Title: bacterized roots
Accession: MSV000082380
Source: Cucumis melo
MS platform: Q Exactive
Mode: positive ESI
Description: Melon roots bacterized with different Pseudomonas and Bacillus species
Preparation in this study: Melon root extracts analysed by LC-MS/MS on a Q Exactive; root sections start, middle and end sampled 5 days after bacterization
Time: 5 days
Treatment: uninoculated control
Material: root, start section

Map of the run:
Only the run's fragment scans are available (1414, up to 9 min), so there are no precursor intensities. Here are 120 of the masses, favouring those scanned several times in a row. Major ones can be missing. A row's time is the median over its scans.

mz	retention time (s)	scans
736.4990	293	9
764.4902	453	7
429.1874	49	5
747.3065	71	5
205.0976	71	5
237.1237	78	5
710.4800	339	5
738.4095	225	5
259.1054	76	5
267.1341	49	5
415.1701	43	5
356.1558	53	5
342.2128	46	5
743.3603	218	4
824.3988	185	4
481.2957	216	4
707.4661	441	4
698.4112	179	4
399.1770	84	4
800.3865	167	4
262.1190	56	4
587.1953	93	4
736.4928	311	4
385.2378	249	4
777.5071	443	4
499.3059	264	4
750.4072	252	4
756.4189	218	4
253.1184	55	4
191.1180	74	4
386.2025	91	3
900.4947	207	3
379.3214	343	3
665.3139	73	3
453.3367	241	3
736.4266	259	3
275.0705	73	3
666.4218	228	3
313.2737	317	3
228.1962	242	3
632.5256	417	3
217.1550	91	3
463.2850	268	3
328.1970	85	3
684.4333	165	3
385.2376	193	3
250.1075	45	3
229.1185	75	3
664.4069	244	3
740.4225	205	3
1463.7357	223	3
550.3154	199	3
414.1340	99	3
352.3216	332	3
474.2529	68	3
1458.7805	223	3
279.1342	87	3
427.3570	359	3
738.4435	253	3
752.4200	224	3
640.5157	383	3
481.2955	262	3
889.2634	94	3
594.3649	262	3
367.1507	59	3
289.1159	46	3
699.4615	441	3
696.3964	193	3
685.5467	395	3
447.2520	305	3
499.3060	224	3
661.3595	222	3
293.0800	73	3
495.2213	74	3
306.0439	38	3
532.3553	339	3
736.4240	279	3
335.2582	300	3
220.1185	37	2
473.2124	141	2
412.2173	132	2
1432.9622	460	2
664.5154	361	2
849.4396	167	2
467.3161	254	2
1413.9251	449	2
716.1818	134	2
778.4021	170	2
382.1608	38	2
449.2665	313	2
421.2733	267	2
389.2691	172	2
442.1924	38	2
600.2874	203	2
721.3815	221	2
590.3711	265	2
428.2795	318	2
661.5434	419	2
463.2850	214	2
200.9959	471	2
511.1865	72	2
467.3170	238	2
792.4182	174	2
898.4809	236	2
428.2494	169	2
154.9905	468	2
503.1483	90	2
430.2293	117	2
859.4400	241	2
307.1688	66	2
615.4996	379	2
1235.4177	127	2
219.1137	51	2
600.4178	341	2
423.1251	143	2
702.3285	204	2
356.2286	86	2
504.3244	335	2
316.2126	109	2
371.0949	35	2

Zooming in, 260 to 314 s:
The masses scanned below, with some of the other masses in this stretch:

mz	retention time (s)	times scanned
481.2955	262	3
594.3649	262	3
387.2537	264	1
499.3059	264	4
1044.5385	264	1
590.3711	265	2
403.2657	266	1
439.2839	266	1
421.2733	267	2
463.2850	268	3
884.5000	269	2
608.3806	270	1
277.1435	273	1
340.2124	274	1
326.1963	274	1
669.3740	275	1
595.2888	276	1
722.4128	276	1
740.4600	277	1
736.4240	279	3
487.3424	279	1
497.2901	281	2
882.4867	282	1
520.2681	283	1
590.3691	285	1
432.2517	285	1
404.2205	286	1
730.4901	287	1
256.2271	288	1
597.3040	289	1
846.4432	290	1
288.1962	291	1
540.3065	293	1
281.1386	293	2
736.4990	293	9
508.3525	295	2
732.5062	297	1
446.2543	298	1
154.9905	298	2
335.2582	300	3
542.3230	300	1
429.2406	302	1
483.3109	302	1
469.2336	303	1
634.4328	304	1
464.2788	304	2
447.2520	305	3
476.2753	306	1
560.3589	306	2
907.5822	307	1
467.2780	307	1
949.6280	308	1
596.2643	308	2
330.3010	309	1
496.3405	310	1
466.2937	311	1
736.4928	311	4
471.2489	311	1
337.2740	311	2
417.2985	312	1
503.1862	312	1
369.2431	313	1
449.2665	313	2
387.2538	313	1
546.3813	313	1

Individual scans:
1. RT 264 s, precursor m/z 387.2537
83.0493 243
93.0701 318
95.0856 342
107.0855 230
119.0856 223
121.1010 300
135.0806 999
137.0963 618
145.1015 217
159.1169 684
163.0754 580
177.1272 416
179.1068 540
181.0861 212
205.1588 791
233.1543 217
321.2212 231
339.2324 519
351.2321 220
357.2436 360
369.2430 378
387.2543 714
Composition C24H35O4+; not identified further.
Peaks:
m/z 387.2543 C24H35O4+ precursor
m/z 369.2430 C24H33O3+ (H2O lost)
m/z 357.2436 C23H33O3+ (CH2O lost)
m/z 351.2321 C24H31O2+ (2 H2O lost)
m/z 339.2324 C23H31O2+ (CH4O2 lost)
m/z 321.2212 C23H29O+
m/z 233.1543 C15H21O2+ (C9H14O2 lost)
m/z 205.1588 C14H21O+ (C10H14O3 lost)
m/z 181.0861 C10H13O3+
m/z 179.1068 C11H15O2+
m/z 177.1272 C12H17O+
m/z 163.0754 C10H11O2+
m/z 159.1169 C12H15+
m/z 145.1015 C11H13+
m/z 137.0963 C9H13O+
m/z 135.0806 C9H11O+
m/z 119.0856 C9H11+
m/z 107.0855 C8H11+
m/z 95.0856 C7H11+
m/z 93.0701 C7H9+
m/z 83.0493 C5H7O+

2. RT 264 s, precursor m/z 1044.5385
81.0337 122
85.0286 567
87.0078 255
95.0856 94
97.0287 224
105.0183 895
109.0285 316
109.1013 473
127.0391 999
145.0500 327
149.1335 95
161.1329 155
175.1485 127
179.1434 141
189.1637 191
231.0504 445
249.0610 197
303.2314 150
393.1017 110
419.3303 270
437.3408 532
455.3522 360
Ion C51H82NO21+, likely [M+NH4]+ of C51H78O21; structure open.
Peaks:
m/z 455.3522 C30H47O3+
m/z 437.3408 C30H45O2+
m/z 419.3303 C30H43O+
m/z 393.1017 C15H21O12+
m/z 303.2314 C20H31O2+
m/z 249.0610 C9H13O8+
m/z 231.0504 C9H11O7+
m/z 189.1637 C14H21+
m/z 179.1434 C12H19O+
m/z 175.1485 C13H19+
m/z 161.1329 C12H17+
m/z 149.1335 C11H17+
m/z 145.0500 C6H9O4+
m/z 127.0391 C6H7O3+
m/z 109.1013 C8H13+
m/z 109.0285 C6H5O2+
m/z 105.0183 C3H5O4+
m/z 97.0287 C5H5O2+
m/z 95.0856 C7H11+
m/z 87.0078 C3H3O3+
m/z 85.0286 C4H5O2+
m/z 81.0337 C5H5O+

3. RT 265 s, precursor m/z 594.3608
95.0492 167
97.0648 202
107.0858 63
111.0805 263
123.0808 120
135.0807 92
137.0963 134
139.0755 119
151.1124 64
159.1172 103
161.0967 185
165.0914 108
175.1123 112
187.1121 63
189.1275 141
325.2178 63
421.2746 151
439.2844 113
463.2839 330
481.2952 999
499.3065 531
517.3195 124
Ion C32H52NO9+, likely [M+NH4]+ of C32H48O9; structure open. Likely class: Steroids and steroid derivatives.
Chance of each structure for C32H48O9 [M+NH4]+:
CC(=O)OC(C)(C)C=CC(=O)C(C)(O)C1C(O)CC2(C)C3C(O)C=C4C(CC(O)C(O)C4(C)C)C3(C)C(=O)CC12C (0.41)
CC(=O)OC1C(O)C(C(C)(O)C(=O)C=CC(C)(C)O)C2(C)CC(=O)C3(C)C4CC(O)C(O)C(C)(C)C4=CCC3C12C (0.04)
none of these (0.55)
Peaks:
m/z 499.3065 C30H43O6+
m/z 481.2952 C30H41O5+
m/z 463.2839 C30H39O4+
m/z 325.2178 C22H29O2+
m/z 189.1275 C13H17O+
m/z 187.1121 C13H15O+
m/z 175.1123 C12H15O+
m/z 165.0914 C10H13O2+
m/z 161.0967 C11H13O+
m/z 159.1172 C12H15+
m/z 151.1124 C10H15O+
m/z 139.0755 C8H11O2+
m/z 137.0963 C9H13O+
m/z 135.0807 C9H11O+
m/z 123.0808 C8H11O+
m/z 111.0805 C7H11O+
m/z 107.0858 C8H11+
m/z 97.0648 C6H9O+
m/z 95.0492 C6H7O+

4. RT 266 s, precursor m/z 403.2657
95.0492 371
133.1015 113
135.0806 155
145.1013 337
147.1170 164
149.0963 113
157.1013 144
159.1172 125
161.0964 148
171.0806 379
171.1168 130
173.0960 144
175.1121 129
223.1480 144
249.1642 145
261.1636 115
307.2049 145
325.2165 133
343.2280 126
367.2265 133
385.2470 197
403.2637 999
Fragments with one fitting formula: 171.1168 C13H15+, 159.1172 C12H15+, 157.1013 C12H13+, 149.0963 C10H13O+, 147.1170 C11H15+, 145.1013 C11H13+, 135.0806 C9H11O+, 133.1015 C10H13+, 95.0492 C6H7O+. No confident formula. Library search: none.

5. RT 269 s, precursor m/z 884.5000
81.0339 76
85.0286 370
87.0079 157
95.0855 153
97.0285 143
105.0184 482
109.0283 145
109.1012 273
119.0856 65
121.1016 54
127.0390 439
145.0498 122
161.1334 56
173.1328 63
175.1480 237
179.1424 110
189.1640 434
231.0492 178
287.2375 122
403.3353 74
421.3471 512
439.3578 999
Ion C45H74NO16+, likely [M+NH4]+ of C45H70O16; structure open.
Peaks:
m/z 439.3578 C30H47O2+
m/z 421.3471 C30H45O+
m/z 403.3353 C30H43+
m/z 287.2375 C20H31O+
m/z 231.0492 C9H11O7+
m/z 189.1640 C14H21+
m/z 179.1424 C12H19O+
m/z 175.1480 C13H19+
m/z 173.1328 C13H17+
m/z 161.1334 C12H17+
m/z 145.0498 C6H9O4+
m/z 127.0390 C6H7O3+
m/z 119.0856 C9H11+
m/z 109.1012 C8H13+
m/z 109.0283 C6H5O2+
m/z 105.0184 C3H5O4+
m/z 97.0285 C5H5O2+
m/z 95.0855 C7H11+
m/z 87.0079 C3H3O3+
m/z 85.0286 C4H5O2+
m/z 81.0339 C5H5O+

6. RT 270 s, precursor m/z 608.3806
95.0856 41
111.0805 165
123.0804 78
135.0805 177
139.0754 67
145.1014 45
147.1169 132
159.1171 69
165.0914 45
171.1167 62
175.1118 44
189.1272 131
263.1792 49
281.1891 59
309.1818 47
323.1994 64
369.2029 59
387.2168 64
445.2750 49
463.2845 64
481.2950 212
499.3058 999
Ion C33H54NO9+, likely [M+NH4]+ of C33H50O9; structure open. Likely class: Steroids and steroid derivatives.
Peaks:
m/z 499.3058 C30H43O6+
m/z 481.2950 C30H41O5+
m/z 463.2845 C30H39O4+
m/z 445.2750 C30H37O3+
m/z 387.2168 C23H31O5+
m/z 281.1891 C20H25O+
m/z 263.1792 C20H23+
m/z 189.1272 C13H17O+
m/z 175.1118 C12H15O+
m/z 171.1167 C13H15+
m/z 165.0914 C10H13O2+
m/z 159.1171 C12H15+
m/z 147.1169 C11H15+
m/z 145.1014 C11H13+
m/z 139.0754 C8H11O2+
m/z 135.0805 C9H11O+
m/z 123.0804 C8H11O+
m/z 111.0805 C7H11O+
m/z 95.0856 C7H11+

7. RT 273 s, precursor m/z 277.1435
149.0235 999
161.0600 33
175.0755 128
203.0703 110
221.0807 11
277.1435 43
Composition C16H21O4+; not identified further.
Peaks:
m/z 277.1435 C16H21O4+ precursor
m/z 203.0703 C12H11O3+ (C4H10O lost)
m/z 175.0755 C11H11O2+ (C5H10O2 lost)
m/z 149.0235 C8H5O3+ (C8H16O lost)

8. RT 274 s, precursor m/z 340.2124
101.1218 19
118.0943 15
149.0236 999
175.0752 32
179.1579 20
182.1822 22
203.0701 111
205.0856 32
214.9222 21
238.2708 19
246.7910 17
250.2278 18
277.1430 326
Ion C18H30NO5+, likely [M+NH4]+ of C18H26O5; structure open. Likely class: Benzene and substituted derivatives.
Peaks:
m/z 277.1430 C16H21O4+
m/z 149.0236 C8H5O3+

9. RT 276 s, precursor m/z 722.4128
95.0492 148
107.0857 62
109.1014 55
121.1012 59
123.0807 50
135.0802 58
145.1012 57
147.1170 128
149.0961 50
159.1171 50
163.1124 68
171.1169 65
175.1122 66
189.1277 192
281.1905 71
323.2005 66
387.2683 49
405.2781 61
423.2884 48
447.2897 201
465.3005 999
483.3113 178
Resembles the [M+NH4]+ spectrum of Cucurbitacin B 2-O-beta-D-glucoside (CC(=O)OC(C)(C)C=CC(=O)C(C)(O)C1C(O)CC2(C)C3CC=C4C(CC(OC5OC(CO)C(O)C(O)C5O)C(=O)C4(C)C)C3(C)C(=O)CC12C, m/z 738.4059); the precursor differs by -O. (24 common, 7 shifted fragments) Ion C38H60NO12+, neutral C38H56O12. The formula is firmer than the structure.
Peaks:
m/z 483.3113 C30H43O5+
m/z 465.3005 C30H41O4+
m/z 405.2781 C28H37O2+
m/z 189.1277 C13H17O+
m/z 175.1122 C12H15O+
m/z 171.1169 C13H15+
m/z 159.1171 C12H15+
m/z 149.0961 C10H13O+
m/z 147.1170 C11H15+
m/z 145.1012 C11H13+
m/z 135.0802 C9H11O+
m/z 123.0807 C8H11O+
m/z 109.1014 C8H13+
m/z 107.0857 C8H11+
m/z 95.0492 C6H7O+

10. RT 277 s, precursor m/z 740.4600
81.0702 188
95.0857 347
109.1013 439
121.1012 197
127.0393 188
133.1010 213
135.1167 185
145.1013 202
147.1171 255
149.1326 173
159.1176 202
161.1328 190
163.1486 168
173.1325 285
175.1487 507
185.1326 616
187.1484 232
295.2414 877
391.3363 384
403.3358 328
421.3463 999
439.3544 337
Ion C39H66NO12+, likely [M+NH4]+ of C39H62O12; structure open.
Peaks:
m/z 421.3463 C30H45O+
m/z 403.3358 C30H43+
m/z 391.3363 C29H43+
m/z 295.2414 C22H31+
m/z 187.1484 C14H19+
m/z 185.1326 C14H17+
m/z 175.1487 C13H19+
m/z 173.1325 C13H17+
m/z 163.1486 C12H19+
m/z 161.1328 C12H17+
m/z 159.1176 C12H15+
m/z 149.1326 C11H17+
m/z 147.1171 C11H15+
m/z 145.1013 C11H13+
m/z 135.1167 C10H15+
m/z 133.1010 C10H13+
m/z 127.0393 C6H7O3+
m/z 109.1013 C8H13+
m/z 95.0857 C7H11+
m/z 81.0702 C6H9+

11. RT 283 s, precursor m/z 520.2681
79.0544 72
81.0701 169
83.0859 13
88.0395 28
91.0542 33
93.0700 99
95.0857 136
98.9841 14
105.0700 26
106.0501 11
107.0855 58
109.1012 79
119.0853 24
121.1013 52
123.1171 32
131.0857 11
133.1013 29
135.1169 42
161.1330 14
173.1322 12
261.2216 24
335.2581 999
Composition C24H43NO9P+; not identified further. Likely class: Glycerophospholipids.
Peaks:
m/z 335.2581 C21H35O3+ (C3H8NO6P lost)
m/z 135.1169 C10H15+
m/z 109.1012 C8H13+
m/z 107.0855 C8H11+
m/z 95.0857 C7H11+
m/z 93.0700 C7H9+
m/z 81.0701 C6H9+
m/z 79.0544 C6H7+

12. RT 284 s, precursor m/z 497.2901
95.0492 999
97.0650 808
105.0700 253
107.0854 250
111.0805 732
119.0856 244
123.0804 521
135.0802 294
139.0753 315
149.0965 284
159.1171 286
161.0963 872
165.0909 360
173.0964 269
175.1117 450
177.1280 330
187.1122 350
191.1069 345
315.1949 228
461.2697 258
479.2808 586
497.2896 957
Composition C30H41O6+; not identified further. Likely class: Steroids and steroid derivatives.
Peaks:
m/z 497.2896 C30H41O6+ precursor
m/z 479.2808 C30H39O5+ (H2O lost)
m/z 461.2697 C30H37O4+ (2 H2O lost)
m/z 315.1949 C20H27O3+ (C10H14O3 lost)
m/z 191.1069 C12H15O2+
m/z 187.1122 C13H15O+
m/z 177.1280 C12H17O+
m/z 175.1117 C12H15O+
m/z 173.0964 C12H13O+
m/z 165.0909 C10H13O2+
m/z 161.0963 C11H13O+
m/z 159.1171 C12H15+
m/z 149.0965 C10H13O+
m/z 139.0753 C8H11O2+
m/z 135.0802 C9H11O+
m/z 123.0804 C8H11O+
m/z 119.0856 C9H11+
m/z 111.0805 C7H11O+
m/z 107.0854 C8H11+
m/z 105.0700 C8H9+
m/z 97.0650 C6H9O+
m/z 95.0492 C6H7O+

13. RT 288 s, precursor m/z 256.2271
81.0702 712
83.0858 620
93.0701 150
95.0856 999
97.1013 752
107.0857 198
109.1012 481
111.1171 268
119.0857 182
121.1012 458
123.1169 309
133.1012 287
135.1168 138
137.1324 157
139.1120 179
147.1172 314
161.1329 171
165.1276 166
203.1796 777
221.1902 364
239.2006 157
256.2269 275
Composition C15H30NO2+; not identified further.
Peaks:
m/z 256.2269 C15H30NO2+ precursor
m/z 239.2006 C15H27O2+ (NH3 lost)
m/z 221.1902 C15H25O+ (H2O + NH3 lost)
m/z 203.1796 C15H23+ (2 H2O + NH3 lost)
m/z 161.1329 C12H17+
m/z 139.1120 C9H15O+ (C6H15NO lost)
m/z 137.1324 C10H17+ (C5H13NO2 lost)
m/z 135.1168 C10H15+
m/z 133.1012 C10H13+
m/z 123.1169 C9H15+ (C6H15NO2 lost)
m/z 119.0857 C9H11+
m/z 111.1171 C8H15+ (C7H15NO2 lost)
m/z 109.1012 C8H13+ (C7H17NO2 lost)
m/z 107.0857 C8H11+
m/z 97.1013 C7H13+ (C8H17NO2 lost)
m/z 95.0856 C7H11+ (C8H19NO2 lost)
m/z 93.0701 C7H9+
m/z 83.0858 C6H11+ (C9H19NO2 lost)
m/z 81.0702 C6H9+ (C9H21NO2 lost)

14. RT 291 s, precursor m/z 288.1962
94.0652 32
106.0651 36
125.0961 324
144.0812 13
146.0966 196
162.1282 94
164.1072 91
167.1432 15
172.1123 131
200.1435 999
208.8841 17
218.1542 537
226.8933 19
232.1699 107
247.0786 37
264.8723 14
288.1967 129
Composition C18H26NO2+; not identified further.
Peaks:
m/z 288.1967 C18H26NO2+ precursor
m/z 232.1699 C15H22NO+ (C3H4O lost)
m/z 218.1542 C14H20NO+ (C4H6O lost)
m/z 200.1435 C14H18N+ (C4H8O2 lost)
m/z 172.1123 C12H14N+ (C6H12O2 lost)
m/z 164.1072 C10H14NO+ (C8H12O lost)
m/z 162.1282 C11H16N+ (C7H10O2 lost)
m/z 146.0966 C10H12N+ (C8H14O2 lost)
m/z 125.0961 C8H13O+ (C10H13NO lost)

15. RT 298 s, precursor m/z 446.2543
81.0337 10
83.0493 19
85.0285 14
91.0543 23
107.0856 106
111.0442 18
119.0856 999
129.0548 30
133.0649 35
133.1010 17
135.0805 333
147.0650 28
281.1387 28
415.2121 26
Composition C25H36NO6+; not identified further.
Peaks:
m/z 135.0805 C9H11O+
m/z 119.0856 C9H11+
m/z 107.0856 C8H11+

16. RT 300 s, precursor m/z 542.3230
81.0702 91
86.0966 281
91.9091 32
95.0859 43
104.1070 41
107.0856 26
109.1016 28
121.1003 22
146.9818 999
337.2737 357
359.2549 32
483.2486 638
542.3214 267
Ion C26H50NNaO7P+, likely [M+Na]+ of C26H50NO7P; structure open. Likely class: Glycerophospholipids.
Peaks:
m/z 542.3214 C26H50NNaO7P+ precursor
m/z 483.2486 C23H41NaO7P+ (C3H9N lost)
m/z 337.2737 C21H37O3+
m/z 146.9818 C2H5NaO4P+
m/z 104.1070 C5H14NO+
m/z 95.0859 C7H11+
m/z 86.0966 C5H12N+
m/z 81.0702 C6H9+

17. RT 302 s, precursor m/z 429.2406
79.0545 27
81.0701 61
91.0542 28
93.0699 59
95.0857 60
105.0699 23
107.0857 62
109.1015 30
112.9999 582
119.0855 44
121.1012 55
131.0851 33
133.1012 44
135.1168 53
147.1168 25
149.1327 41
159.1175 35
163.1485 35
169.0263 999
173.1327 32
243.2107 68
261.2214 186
Composition C22H38O6P+; not identified further. Another ion of the same compound would help confirm this.
Peaks:
m/z 261.2214 C18H29O+ (C4H9O5P lost)
m/z 243.2107 C18H27+ (C4H11O6P lost)
m/z 169.0263 C4H10O5P+
m/z 149.1327 C11H17+
m/z 135.1168 C10H15+
m/z 133.1012 C10H13+
m/z 119.0855 C9H11+
m/z 112.9999 CH6O4P+
m/z 107.0857 C8H11+
m/z 95.0857 C7H11+
m/z 93.0699 C7H9+
m/z 81.0701 C6H9+

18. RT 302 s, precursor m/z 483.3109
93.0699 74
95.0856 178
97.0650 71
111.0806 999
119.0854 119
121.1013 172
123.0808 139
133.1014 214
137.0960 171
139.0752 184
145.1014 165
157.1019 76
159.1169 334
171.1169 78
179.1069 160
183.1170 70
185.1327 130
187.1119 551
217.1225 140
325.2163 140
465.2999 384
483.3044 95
Composition C30H43O5+; not identified further. Likely class: Steroids and steroid derivatives.
Peaks:
m/z 465.2999 C30H41O4+ (H2O lost)
m/z 325.2163 C22H29O2+ (C8H14O3 lost)
m/z 217.1225 C14H17O2+
m/z 187.1119 C13H15O+
m/z 185.1327 C14H17+
m/z 183.1170 C14H15+
m/z 179.1069 C11H15O2+
m/z 171.1169 C13H15+
m/z 159.1169 C12H15+
m/z 157.1019 C12H13+
m/z 145.1014 C11H13+
m/z 139.0752 C8H11O2+
m/z 137.0960 C9H13O+
m/z 133.1014 C10H13+
m/z 123.0808 C8H11O+
m/z 119.0854 C9H11+
m/z 111.0806 C7H11O+
m/z 97.0650 C6H9O+
m/z 95.0856 C7H11+
m/z 93.0699 C7H9+

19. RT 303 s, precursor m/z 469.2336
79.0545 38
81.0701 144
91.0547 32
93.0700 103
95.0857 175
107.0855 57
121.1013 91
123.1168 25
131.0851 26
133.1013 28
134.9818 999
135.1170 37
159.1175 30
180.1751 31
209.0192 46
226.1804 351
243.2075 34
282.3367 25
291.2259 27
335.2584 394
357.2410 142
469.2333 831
Ion C22H39NaO7P+, likely [M+Na]+ of C22H39O7P; structure open.
Peaks:
m/z 469.2333 C22H39NaO7P+ precursor
m/z 335.2584 C21H35O3+ (CH4NaO4P lost)
m/z 209.0192 C4H11NaO6P+
m/z 134.9818 CH5NaO4P+
m/z 107.0855 C8H11+
m/z 95.0857 C7H11+
m/z 93.0700 C7H9+
m/z 81.0701 C6H9+

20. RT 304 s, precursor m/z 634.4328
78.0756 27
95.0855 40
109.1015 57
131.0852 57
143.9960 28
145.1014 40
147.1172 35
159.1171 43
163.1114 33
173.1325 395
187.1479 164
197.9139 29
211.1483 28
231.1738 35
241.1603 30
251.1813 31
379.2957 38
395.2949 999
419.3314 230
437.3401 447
Ion C36H60NO8+, likely [M+NH4]+ of C36H56O8; structure open.
Peaks:
m/z 437.3401 C30H45O2+ (C6H15NO6 lost)
m/z 395.2949 C27H39O2+
m/z 187.1479 C14H19+
m/z 173.1325 C13H17+
m/z 159.1171 C12H15+
m/z 131.0852 C10H11+
m/z 109.1015 C8H13+
m/z 95.0855 C7H11+

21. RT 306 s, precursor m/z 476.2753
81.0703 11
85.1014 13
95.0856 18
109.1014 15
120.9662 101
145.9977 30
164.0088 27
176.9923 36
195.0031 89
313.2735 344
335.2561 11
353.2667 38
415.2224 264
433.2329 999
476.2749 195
Lipid LPE 16:0 (C21H44NO7P, [M+Na]+), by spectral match. Class: lysophosphatidylethanolamine.
Peaks:
m/z 476.2749 C21H44NNaO7P+ precursor
m/z 433.2329 C19H39NaO7P+ (C2H5N lost)
m/z 415.2224 C19H37NaO6P+ (C2H7NO lost)
m/z 353.2667 C19H38NaO4+ (C2H6NO3P lost)
m/z 335.2561 C19H36NaO3+ (C2H8NO4P lost)
m/z 313.2735 C19H37O3+ (C2H7NNaO4P lost)
m/z 195.0031 C3H9NaO6P+
m/z 176.9923 C3H7NaO5P+
m/z 164.0088 C2H8NNaO4P+
m/z 145.9977 C2H6NNaO3P+

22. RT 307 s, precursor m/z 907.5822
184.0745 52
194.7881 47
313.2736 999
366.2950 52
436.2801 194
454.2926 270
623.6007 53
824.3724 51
Comes out with scan 21, and the two masses fit one molecule, C21H44NO7P, as [M+Na]+ there and [2M+H]+ here. The ion is then C42H89N2O14P2+.
Peaks:
m/z 454.2926 C21H45NO7P+
m/z 313.2736 C19H37O3+
m/z 184.0745 C5H15NO4P+

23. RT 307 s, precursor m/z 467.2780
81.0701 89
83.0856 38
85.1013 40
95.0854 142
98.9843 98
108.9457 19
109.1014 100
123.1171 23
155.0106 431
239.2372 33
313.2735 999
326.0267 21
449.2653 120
Best ion formula, uncertain: C22H44O8P+.
Peaks:
m/z 449.2653 C22H42O7P+ (H2O lost)
m/z 313.2735 C19H37O3+ (C3H7O5P lost)
m/z 155.0106 C3H8O5P+
m/z 109.1014 C8H13+
m/z 98.9843 H4O4P+
m/z 95.0854 C7H11+
m/z 81.0701 C6H9+

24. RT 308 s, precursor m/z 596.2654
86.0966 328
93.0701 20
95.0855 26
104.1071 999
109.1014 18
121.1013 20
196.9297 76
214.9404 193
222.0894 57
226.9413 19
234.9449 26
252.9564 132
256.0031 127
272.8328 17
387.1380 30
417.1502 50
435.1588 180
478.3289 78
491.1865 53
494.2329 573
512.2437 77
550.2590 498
Mass differences fit CH2O2 to 550.2590. Fragments with one fitting formula: 104.1071 C5H14NO+, 86.0966 C5H12N+. No confident formula. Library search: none.

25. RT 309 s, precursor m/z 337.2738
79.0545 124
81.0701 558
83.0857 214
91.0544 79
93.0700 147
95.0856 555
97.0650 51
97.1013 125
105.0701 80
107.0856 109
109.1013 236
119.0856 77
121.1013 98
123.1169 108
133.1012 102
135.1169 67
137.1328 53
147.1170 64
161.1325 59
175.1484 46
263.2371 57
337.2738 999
Composition C21H37O3+; not identified further.
Peaks:
m/z 337.2738 C21H37O3+ precursor
m/z 263.2371 C18H31O+ (C3H6O2 lost)
m/z 175.1484 C13H19+ (C8H18O3 lost)
m/z 161.1325 C12H17+ (C9H20O3 lost)
m/z 147.1170 C11H15+ (C10H22O3 lost)
m/z 137.1328 C10H17+
m/z 135.1169 C10H15+
m/z 133.1012 C10H13+
m/z 123.1169 C9H15+
m/z 119.0856 C9H11+
m/z 109.1013 C8H13+
m/z 107.0856 C8H11+
m/z 105.0701 C8H9+
m/z 97.1013 C7H13+
m/z 97.0650 C6H9O+
m/z 95.0856 C7H11+
m/z 93.0700 C7H9+
m/z 91.0544 C7H7+
m/z 83.0857 C6H11+
m/z 81.0701 C6H9+
m/z 79.0545 C6H7+

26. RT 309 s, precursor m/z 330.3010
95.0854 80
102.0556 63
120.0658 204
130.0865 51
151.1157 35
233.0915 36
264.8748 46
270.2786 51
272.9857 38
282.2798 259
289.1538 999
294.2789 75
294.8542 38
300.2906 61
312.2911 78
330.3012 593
Best ion formula, uncertain: C19H40NO3+.

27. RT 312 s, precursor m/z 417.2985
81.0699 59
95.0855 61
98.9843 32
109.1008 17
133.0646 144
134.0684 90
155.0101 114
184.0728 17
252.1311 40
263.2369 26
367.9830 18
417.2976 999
Fragments with one fitting formula: 109.1008 C8H13+, 95.0855 C7H11+, 81.0699 C6H9+. No confident formula. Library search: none.

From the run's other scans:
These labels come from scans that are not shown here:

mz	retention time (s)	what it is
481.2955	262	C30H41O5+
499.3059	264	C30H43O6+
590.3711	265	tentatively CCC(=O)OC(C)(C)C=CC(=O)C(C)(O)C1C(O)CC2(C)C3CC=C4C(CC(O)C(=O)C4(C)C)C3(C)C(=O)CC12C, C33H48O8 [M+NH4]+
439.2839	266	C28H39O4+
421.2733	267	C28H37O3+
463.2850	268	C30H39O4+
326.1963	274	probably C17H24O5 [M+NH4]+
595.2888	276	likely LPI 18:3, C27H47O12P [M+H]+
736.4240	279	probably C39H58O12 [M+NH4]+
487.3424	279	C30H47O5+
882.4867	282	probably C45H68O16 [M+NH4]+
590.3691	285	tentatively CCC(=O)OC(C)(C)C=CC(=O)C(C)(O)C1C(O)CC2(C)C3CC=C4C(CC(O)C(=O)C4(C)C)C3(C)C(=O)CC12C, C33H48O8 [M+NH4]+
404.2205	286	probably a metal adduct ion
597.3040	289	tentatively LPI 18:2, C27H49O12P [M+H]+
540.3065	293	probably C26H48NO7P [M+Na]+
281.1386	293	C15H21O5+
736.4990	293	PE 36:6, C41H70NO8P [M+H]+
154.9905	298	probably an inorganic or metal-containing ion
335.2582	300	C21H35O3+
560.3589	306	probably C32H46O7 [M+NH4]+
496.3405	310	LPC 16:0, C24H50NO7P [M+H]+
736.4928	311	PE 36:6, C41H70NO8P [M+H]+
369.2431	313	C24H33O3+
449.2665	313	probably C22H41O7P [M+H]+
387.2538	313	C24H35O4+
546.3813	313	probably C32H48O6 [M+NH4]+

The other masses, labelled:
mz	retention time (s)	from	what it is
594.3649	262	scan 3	probably C32H48O9 [M+NH4]+
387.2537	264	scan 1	C24H35O4+
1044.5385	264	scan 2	probably C51H78O21 [M+NH4]+
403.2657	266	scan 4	unassigned
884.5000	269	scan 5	probably C45H70O16 [M+NH4]+
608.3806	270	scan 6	probably C33H50O9 [M+NH4]+
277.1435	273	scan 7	C16H21O4+
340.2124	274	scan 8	probably C18H26O5 [M+NH4]+
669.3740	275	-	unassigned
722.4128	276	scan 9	probably C38H56O12 [M+NH4]+
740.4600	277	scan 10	probably C39H62O12 [M+NH4]+
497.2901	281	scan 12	C30H41O6+
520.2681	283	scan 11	C24H43NO9P+
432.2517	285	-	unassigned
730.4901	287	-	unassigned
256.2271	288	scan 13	C15H30NO2+
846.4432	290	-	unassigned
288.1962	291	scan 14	C18H26NO2+
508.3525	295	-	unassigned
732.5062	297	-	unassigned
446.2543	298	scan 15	C25H36NO6+
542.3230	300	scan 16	probably C26H50NO7P [M+Na]+
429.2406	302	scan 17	probably C22H38O6P+
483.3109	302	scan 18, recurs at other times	C30H43O5+ (perhaps background, or a peak's tail)
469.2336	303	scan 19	probably C22H39O7P [M+Na]+
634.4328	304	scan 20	probably C36H56O8 [M+NH4]+
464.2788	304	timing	probably [M+NH4]+ of the molecule that gives 469.2336 (C22H39O7P)
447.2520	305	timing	probably [M+H]+ of the molecule that gives 469.2336 (C22H39O7P)
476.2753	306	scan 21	putatively LPE 16:0, C21H44NO7P [M+Na]+
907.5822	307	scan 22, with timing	probably [2M+H]+ of the molecule that gives 476.2753 (putatively LPE 16:0)
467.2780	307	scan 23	tentatively C22H44O8P+
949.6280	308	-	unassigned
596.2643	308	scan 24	unassigned
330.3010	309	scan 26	tentatively C19H40NO3+
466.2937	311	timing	probably [M+NH4]+ of the molecule that gives 449.2665 (C22H41O7P)
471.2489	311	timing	probably [M+Na]+ of the molecule that gives 449.2665 (C22H41O7P)
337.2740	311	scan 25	C21H37O3+
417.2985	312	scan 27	unassigned
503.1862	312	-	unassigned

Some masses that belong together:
- At 303 s, 3 masses probably come from one molecule, C22H39O7P: 469.2336 [M+Na]+, 447.2520 [M+H]+ and 464.2788 [M+NH4]+.
- At 306 s, 2 masses probably come from one molecule, putatively LPE 16:0 (C21H44NO7P): 476.2753 [M+Na]+ and 907.5822 [2M+H]+.
- At 313 s, 3 masses probably come from one molecule, C22H41O7P: 449.2665 [M+H]+, 471.2489 [M+Na]+ and 466.2937 [M+NH4]+.